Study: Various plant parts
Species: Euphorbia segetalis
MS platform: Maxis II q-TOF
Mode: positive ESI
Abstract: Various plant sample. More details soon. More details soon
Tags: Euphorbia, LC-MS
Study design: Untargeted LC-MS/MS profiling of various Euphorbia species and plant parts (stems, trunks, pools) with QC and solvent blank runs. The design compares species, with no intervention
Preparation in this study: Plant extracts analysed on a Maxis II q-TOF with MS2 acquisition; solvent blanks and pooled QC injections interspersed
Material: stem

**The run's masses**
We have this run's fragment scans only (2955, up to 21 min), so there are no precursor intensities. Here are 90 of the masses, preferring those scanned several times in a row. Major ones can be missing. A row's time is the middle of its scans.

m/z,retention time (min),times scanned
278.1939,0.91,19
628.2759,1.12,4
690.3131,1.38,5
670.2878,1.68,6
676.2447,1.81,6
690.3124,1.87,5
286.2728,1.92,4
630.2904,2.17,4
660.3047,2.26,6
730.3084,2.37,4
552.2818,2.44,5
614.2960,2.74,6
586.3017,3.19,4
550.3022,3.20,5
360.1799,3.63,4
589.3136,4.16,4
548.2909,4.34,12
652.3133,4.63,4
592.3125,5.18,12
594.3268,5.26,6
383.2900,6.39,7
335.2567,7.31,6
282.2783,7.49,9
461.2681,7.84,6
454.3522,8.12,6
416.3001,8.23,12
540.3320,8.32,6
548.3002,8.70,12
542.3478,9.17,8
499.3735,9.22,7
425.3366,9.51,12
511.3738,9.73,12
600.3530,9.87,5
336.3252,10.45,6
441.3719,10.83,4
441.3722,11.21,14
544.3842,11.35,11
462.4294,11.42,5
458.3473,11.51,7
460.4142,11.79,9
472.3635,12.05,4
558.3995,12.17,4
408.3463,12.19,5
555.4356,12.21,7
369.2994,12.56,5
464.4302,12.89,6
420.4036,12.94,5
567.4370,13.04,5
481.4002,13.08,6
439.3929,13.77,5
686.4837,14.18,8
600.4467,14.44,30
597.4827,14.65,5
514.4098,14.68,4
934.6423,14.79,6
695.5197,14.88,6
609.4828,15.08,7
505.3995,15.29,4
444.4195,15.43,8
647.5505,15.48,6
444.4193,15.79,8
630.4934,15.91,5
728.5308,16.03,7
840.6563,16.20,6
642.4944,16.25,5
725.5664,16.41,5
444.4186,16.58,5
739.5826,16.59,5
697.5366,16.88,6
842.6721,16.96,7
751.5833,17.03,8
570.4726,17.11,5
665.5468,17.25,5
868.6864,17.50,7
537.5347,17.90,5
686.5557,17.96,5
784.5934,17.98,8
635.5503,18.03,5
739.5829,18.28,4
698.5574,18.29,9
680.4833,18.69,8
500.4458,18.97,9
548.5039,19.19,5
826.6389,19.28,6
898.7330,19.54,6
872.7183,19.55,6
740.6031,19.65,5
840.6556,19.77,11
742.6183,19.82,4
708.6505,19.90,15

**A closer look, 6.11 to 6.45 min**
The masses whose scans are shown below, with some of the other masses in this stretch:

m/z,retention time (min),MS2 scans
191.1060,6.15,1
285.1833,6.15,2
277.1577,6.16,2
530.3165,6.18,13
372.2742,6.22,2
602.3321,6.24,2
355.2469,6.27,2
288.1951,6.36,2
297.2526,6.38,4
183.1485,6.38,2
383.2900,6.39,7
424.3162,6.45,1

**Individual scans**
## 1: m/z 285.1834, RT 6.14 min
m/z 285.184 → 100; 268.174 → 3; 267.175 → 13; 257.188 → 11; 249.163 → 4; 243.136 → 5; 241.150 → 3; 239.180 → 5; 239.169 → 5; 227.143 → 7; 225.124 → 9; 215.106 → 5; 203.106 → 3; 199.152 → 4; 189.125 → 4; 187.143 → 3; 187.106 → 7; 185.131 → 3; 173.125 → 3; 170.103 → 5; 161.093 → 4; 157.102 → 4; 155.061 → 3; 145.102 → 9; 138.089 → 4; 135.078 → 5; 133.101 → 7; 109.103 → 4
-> Ion formula probably C19H25O2+. Estimated probability 0.83.
Peak formulas, by exact mass: 109.103 C8H13+ | 133.101 C10H13+ | 145.102 C11H13+ | 157.102 C12H13+ | 185.131 C14H17+ | 189.125 C13H17O+ (C6H8O lost) | 203.106 C13H15O2+ (C6H10 lost) | 215.106 C14H15O2+ (C5H10 lost) | 225.124 C16H17O+ (C3H8O lost) | 227.143 C16H19O+ (C3H6O lost) | 239.180 C18H23+ (CH2O2 lost) | 243.136 C16H19O2+ (C3H6 lost) | 249.163 C19H21+ (2 H2O lost) | 257.188 C18H25O+ (CO lost) | 267.175 C19H23O+ (H2O lost) | 285.184 C19H25O2+ precursor

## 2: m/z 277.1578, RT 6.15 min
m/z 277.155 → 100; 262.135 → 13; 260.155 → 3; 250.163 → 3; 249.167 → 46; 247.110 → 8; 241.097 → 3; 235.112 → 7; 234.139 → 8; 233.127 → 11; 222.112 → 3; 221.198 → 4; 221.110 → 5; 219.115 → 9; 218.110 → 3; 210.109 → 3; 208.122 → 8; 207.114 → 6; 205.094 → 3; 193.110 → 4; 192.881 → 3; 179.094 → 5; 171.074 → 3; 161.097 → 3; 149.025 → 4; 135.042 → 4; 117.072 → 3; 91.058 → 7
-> Ion formula probably C20H21O+.

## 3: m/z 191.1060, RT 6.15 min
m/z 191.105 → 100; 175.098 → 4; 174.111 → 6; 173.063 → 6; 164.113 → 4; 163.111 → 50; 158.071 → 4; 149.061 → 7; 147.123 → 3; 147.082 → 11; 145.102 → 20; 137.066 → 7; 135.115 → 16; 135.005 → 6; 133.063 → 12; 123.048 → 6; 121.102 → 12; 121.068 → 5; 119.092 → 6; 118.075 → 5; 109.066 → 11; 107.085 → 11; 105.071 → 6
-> C12H15O2+; most likely C12H14O2 as [M+H]+. No structure assigned. Estimated probability 0.87.
Possible structures for C12H14O2 [M+H]+ (probability): Ligustilide, CCCC=C1OC(=O)C2=C1CCC=C2: 38% | 3,4,6,7-tetramethyl-3H-1-benzofuran-2-one, Cc1cc(C)c2c(c1C)OC(=O)C2C: 9% | 3,3,7-trimethyl-2H-1-benzofuran-5-carbaldehyde, Cc1cc(C=O)cc2c1OCC2(C)C: 5% | other: 48%
Peak formulas, by exact mass: 105.071 C8H9+ (C4H6O2 lost) | 107.085 C8H11+ (C4H4O2 lost) | 109.066 C7H9O+ (C5H6O lost) | 121.102 C9H13+ (C3H2O2 lost) | 133.063 C9H9O+ (C3H6O lost) | 135.115 C10H15+ (C2O2 lost) | 145.102 C11H13+ (CH2O2 lost) | 149.061 C9H9O2+ (C3H6 lost) | 163.111 C11H15O+ (CO lost) | 191.105 C12H15O2+ precursor

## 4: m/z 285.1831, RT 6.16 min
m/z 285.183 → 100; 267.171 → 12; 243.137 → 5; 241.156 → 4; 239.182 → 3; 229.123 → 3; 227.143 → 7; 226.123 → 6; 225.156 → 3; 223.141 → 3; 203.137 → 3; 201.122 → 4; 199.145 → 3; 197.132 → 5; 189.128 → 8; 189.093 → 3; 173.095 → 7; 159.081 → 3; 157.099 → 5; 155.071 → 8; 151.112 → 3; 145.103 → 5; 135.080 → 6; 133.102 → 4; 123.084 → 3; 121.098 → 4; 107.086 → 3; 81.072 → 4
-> Ion formula probably C19H25O2+. Estimated probability 0.84.
Peak formulas, by exact mass: 107.086 C8H11+ | 133.102 C10H13+ | 135.080 C9H11O+ | 145.103 C11H13+ | 151.112 C10H15O+ | 157.099 C12H13+ | 159.081 C11H11O+ | 173.095 C12H13O+ | 189.093 C12H13O2+ (C7H12 lost) | 189.128 C13H17O+ (C6H8O lost) | 197.132 C15H17+ (C4H8O2 lost) | 227.143 C16H19O+ (C3H6O lost) | 229.123 C15H17O2+ (C4H8 lost) | 239.182 C18H23+ (CH2O2 lost) | 241.156 C17H21O+ (C2H4O lost) | 243.137 C16H19O2+ (C3H6 lost) | 267.171 C19H23O+ (H2O lost) | 285.183 C19H25O2+ precursor

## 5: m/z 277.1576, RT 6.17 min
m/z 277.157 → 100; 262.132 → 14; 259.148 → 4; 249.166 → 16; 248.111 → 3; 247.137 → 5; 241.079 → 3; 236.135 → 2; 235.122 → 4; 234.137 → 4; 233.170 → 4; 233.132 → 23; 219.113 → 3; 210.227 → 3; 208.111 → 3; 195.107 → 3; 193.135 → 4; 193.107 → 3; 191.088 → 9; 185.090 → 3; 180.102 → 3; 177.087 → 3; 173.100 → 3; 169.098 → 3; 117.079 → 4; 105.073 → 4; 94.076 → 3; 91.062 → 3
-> Losses from the precursor: H2O to 259.148, CO2 to 233.170.

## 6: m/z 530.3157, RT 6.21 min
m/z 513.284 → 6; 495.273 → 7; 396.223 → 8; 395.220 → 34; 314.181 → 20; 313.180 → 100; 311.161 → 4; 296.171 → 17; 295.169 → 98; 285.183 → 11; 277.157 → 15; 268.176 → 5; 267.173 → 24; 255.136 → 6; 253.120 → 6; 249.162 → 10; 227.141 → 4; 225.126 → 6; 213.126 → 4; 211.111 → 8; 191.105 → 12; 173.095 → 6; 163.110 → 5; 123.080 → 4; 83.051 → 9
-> Tentative formulas, best first: C27H48NO7S+, score 0.63. If right, neutral C27H47NO7S, [M+H]+. Assuming C27H48NO7S+: fragment formulas: 513.284 C27H45O7S+, 495.273 C27H43O6S+, 395.220 C22H35O4S+, 313.180 C17H29O3S+, 295.169 C17H27O2S+, 285.183 C19H25O2+, 277.157 C20H21O+, 267.173 C19H23O+, 255.136 C17H19O2+, 253.120 C17H17O2+, 249.162 C19H21+, 227.141 C16H19O+, 225.126 C16H17O+, 213.126 C15H17O+, 211.111 C15H15O+, 191.105 C12H15O2+, 173.095 C12H13O+, 163.110 C11H15O+, 123.080 C8H11O+.

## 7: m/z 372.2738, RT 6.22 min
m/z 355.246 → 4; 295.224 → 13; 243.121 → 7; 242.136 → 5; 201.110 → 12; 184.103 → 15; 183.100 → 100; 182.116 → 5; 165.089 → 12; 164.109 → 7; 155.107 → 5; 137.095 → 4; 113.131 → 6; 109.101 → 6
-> Tentative formulas, best first: C20H38NO5+, score 0.82. If right, neutral C20H34O5, [M+NH4]+. Assuming C20H38NO5+: fragment formulas: 355.246 C20H35O5+, 295.224 C18H31O3+, 243.121 C12H19O5+, 242.136 C12H20NO4+, 201.110 C10H17O4+, 183.100 C10H15O3+, 182.116 C10H16NO2+, 165.089 C10H13O2+, 155.107 C9H15O2+, 137.095 C9H13O+, 113.131 C8H17+, 109.101 C8H13+.

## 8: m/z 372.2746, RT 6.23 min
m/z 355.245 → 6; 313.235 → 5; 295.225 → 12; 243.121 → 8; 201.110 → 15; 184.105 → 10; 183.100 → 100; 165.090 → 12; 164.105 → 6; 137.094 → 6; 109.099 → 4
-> Tentative formulas, best first: C20H38NO5+, score 0.88. If right, neutral C20H34O5, [M+NH4]+. Assuming C20H38NO5+: fragments: 355.245 C20H35O5+, 313.235 C18H33O4+, 295.225 C18H31O3+, 243.121 C12H19O5+, 201.110 C10H17O4+, 183.100 C10H15O3+, 165.090 C10H13O2+, 164.105 C10H14NO+, 137.094 C9H13O+, 109.099 C8H13+.

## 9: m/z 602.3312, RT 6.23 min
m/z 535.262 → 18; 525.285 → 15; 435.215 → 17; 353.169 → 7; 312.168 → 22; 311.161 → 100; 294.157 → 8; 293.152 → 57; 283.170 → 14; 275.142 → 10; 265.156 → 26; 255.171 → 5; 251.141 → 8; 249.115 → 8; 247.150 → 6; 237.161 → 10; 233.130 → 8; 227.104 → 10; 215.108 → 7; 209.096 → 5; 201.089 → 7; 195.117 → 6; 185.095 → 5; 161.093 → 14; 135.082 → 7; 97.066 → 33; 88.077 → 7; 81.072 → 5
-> Ion formula probably C33H48NO9+. Estimated probability 0.51.
Peak formulas, by exact mass: 81.072 C6H9+ | 97.066 C6H9O+ | 185.095 C13H13O+ | 195.117 C15H15+ | 201.089 C13H13O2+ | 209.096 C15H13O+ | 215.108 C14H15O2+ | 227.104 C15H15O2+ | 233.130 C18H17+ | 237.161 C18H21+ | 247.150 C19H19+ | 251.141 C18H19O+ | 265.156 C19H21O+ | 275.142 C20H19O+ | 283.170 C19H23O2+ | 293.152 C20H21O2+ | 311.161 C20H23O3+ | 312.168 C12H26NO8+ | 525.285 C31H41O7+ (C2H7NO2 lost)

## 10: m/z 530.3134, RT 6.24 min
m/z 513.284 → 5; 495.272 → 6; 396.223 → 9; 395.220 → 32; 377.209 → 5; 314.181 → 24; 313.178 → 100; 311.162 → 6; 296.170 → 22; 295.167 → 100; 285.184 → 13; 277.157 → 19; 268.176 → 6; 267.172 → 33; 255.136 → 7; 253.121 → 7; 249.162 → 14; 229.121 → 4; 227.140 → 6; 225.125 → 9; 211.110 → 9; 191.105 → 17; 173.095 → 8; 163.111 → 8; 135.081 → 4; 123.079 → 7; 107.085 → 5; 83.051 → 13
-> Small ions: 83.051 C5H7O+.

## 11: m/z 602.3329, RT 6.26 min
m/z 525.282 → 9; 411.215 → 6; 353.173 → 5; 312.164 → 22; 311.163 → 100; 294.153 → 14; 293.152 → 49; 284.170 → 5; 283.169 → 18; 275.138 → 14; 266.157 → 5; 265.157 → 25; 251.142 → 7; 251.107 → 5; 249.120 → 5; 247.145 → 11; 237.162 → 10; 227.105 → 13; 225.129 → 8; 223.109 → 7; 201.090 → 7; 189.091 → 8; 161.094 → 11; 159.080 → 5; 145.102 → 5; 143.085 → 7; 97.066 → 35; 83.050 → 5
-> Ion formula probably C33H48NO9+. Estimated probability 0.51.
Peak formulas, by exact mass: 83.050 C5H7O+ | 97.066 C6H9O+ | 143.085 C11H11+ | 145.102 C11H13+ | 159.080 C11H11O+ | 161.094 C11H13O+ | 189.091 C12H13O2+ | 201.090 C13H13O2+ | 223.109 C16H15O+ | 225.129 C16H17O+ | 227.105 C15H15O2+ | 237.162 C18H21+ | 247.145 C19H19+ | 251.107 C17H15O2+ | 251.142 C18H19O+ | 265.157 C19H21O+ | 283.169 C19H23O2+ | 293.152 C20H21O2+ | 311.163 C20H23O3+ | 353.173 C22H25O4+ | 411.215 C25H31O5+ | 525.282 C31H41O7+ (C2H7NO2 lost)

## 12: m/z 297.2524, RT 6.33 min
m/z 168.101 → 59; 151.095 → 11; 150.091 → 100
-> C17H33N2O2+; most likely C17H29NO2 as [M+NH4]+. No structure assigned. Estimated probability 0.76.
Peak formulas, by exact mass: 150.091 C9H12NO+ | 168.101 C9H14NO2+

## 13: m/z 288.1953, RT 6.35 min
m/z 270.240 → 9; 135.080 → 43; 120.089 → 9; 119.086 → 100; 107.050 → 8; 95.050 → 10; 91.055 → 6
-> C18H26NO2+; most likely C18H22O2 as [M+NH4]+. No structure assigned. Estimated probability 0.97.
Possible structures for C18H22O2 [M+NH4]+ (probability): Dicumyl peroxide, CC(C)(OOC(C)(C)c1ccccc1)c1ccccc1: 10% | other: 90%
Peak formulas, by exact mass: 91.055 C7H7+ | 95.050 C6H7O+ | 107.050 C7H7O+ | 119.086 C9H11+ | 135.080 C9H11O+

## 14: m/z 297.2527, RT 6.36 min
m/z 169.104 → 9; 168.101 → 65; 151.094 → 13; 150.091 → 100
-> C17H33N2O2+; most likely C17H29NO2 as [M+NH4]+. No structure assigned. Estimated probability 0.76.
Peak formulas, by exact mass: 150.091 C9H12NO+ | 168.101 C9H14NO2+

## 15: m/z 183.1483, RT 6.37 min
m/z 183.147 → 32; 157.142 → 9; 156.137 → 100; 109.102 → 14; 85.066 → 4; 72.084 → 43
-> C10H19N2O+; most likely C10H18N2O as [M+H]+. No structure assigned. This scan alone may not settle the call. Estimated probability 0.92.
Possible structures (probability): N-(1-cyano-2-methylpropyl)-3-methylbutanamide, CC(C)CC(=O)NC(C#N)C(C)C as [M+H]+: 7% | Valrocemide, CCCC(CCC)C(=O)NCC(N)=O as [M+H-H2O]+: 4% | N-(1-cyano-2-methylpropyl)-2,2-dimethylpropanamide, CC(C)C(C#N)NC(=O)C(C)(C)C as [M+H]+: 3% | other: 86%
Peak formulas, by exact mass: 85.066 C5H9O+ (C5H10N2 lost) | 109.102 C8H13+ (C2H6N2O lost) | 156.137 C9H18NO+ (HCN lost) | 183.147 C10H19N2O+ precursor

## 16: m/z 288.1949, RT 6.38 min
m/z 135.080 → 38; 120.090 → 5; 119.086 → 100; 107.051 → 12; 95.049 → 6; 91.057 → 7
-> C18H26NO2+; most likely C18H22O2 as [M+NH4]+. No structure assigned. Estimated probability 0.98.
Possible structures for C18H22O2 [M+NH4]+ (probability): Dicumyl peroxide, CC(C)(OOC(C)(C)c1ccccc1)c1ccccc1: 10% | other: 90%
Peak formulas, by exact mass: 95.049 C6H7O+ | 119.086 C9H11+ | 135.080 C9H11O+

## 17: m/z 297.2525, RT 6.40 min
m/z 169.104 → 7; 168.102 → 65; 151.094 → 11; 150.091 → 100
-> C17H33N2O2+; most likely C17H29NO2 as [M+NH4]+. No structure assigned. Estimated probability 0.76.
Peak formulas, by exact mass: 150.091 C9H12NO+ | 168.102 C9H14NO2+

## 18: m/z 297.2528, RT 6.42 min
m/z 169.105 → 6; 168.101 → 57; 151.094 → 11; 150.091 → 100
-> C17H33N2O2+; most likely C17H29NO2 as [M+NH4]+. No structure assigned. Estimated probability 0.76.
Peak formulas, by exact mass: 150.091 C9H12NO+ | 168.101 C9H14NO2+

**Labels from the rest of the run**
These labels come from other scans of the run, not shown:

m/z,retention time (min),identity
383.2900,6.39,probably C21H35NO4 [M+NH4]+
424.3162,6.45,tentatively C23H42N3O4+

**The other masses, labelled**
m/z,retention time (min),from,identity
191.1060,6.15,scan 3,probably C12H14O2 [M+H]+
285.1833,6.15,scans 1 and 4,tentatively C19H25O2+
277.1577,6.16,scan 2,tentatively C20H21O+
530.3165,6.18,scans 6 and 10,unknown
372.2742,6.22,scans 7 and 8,unknown
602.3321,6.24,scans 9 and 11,tentatively C33H48NO9+
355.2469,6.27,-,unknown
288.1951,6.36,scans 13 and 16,probably C18H22O2 [M+NH4]+
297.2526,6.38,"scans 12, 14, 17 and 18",probably C17H29NO2 [M+NH4]+
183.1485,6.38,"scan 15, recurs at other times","probably C10H18N2O [M+H]+ (perhaps background, or a peak's tail)"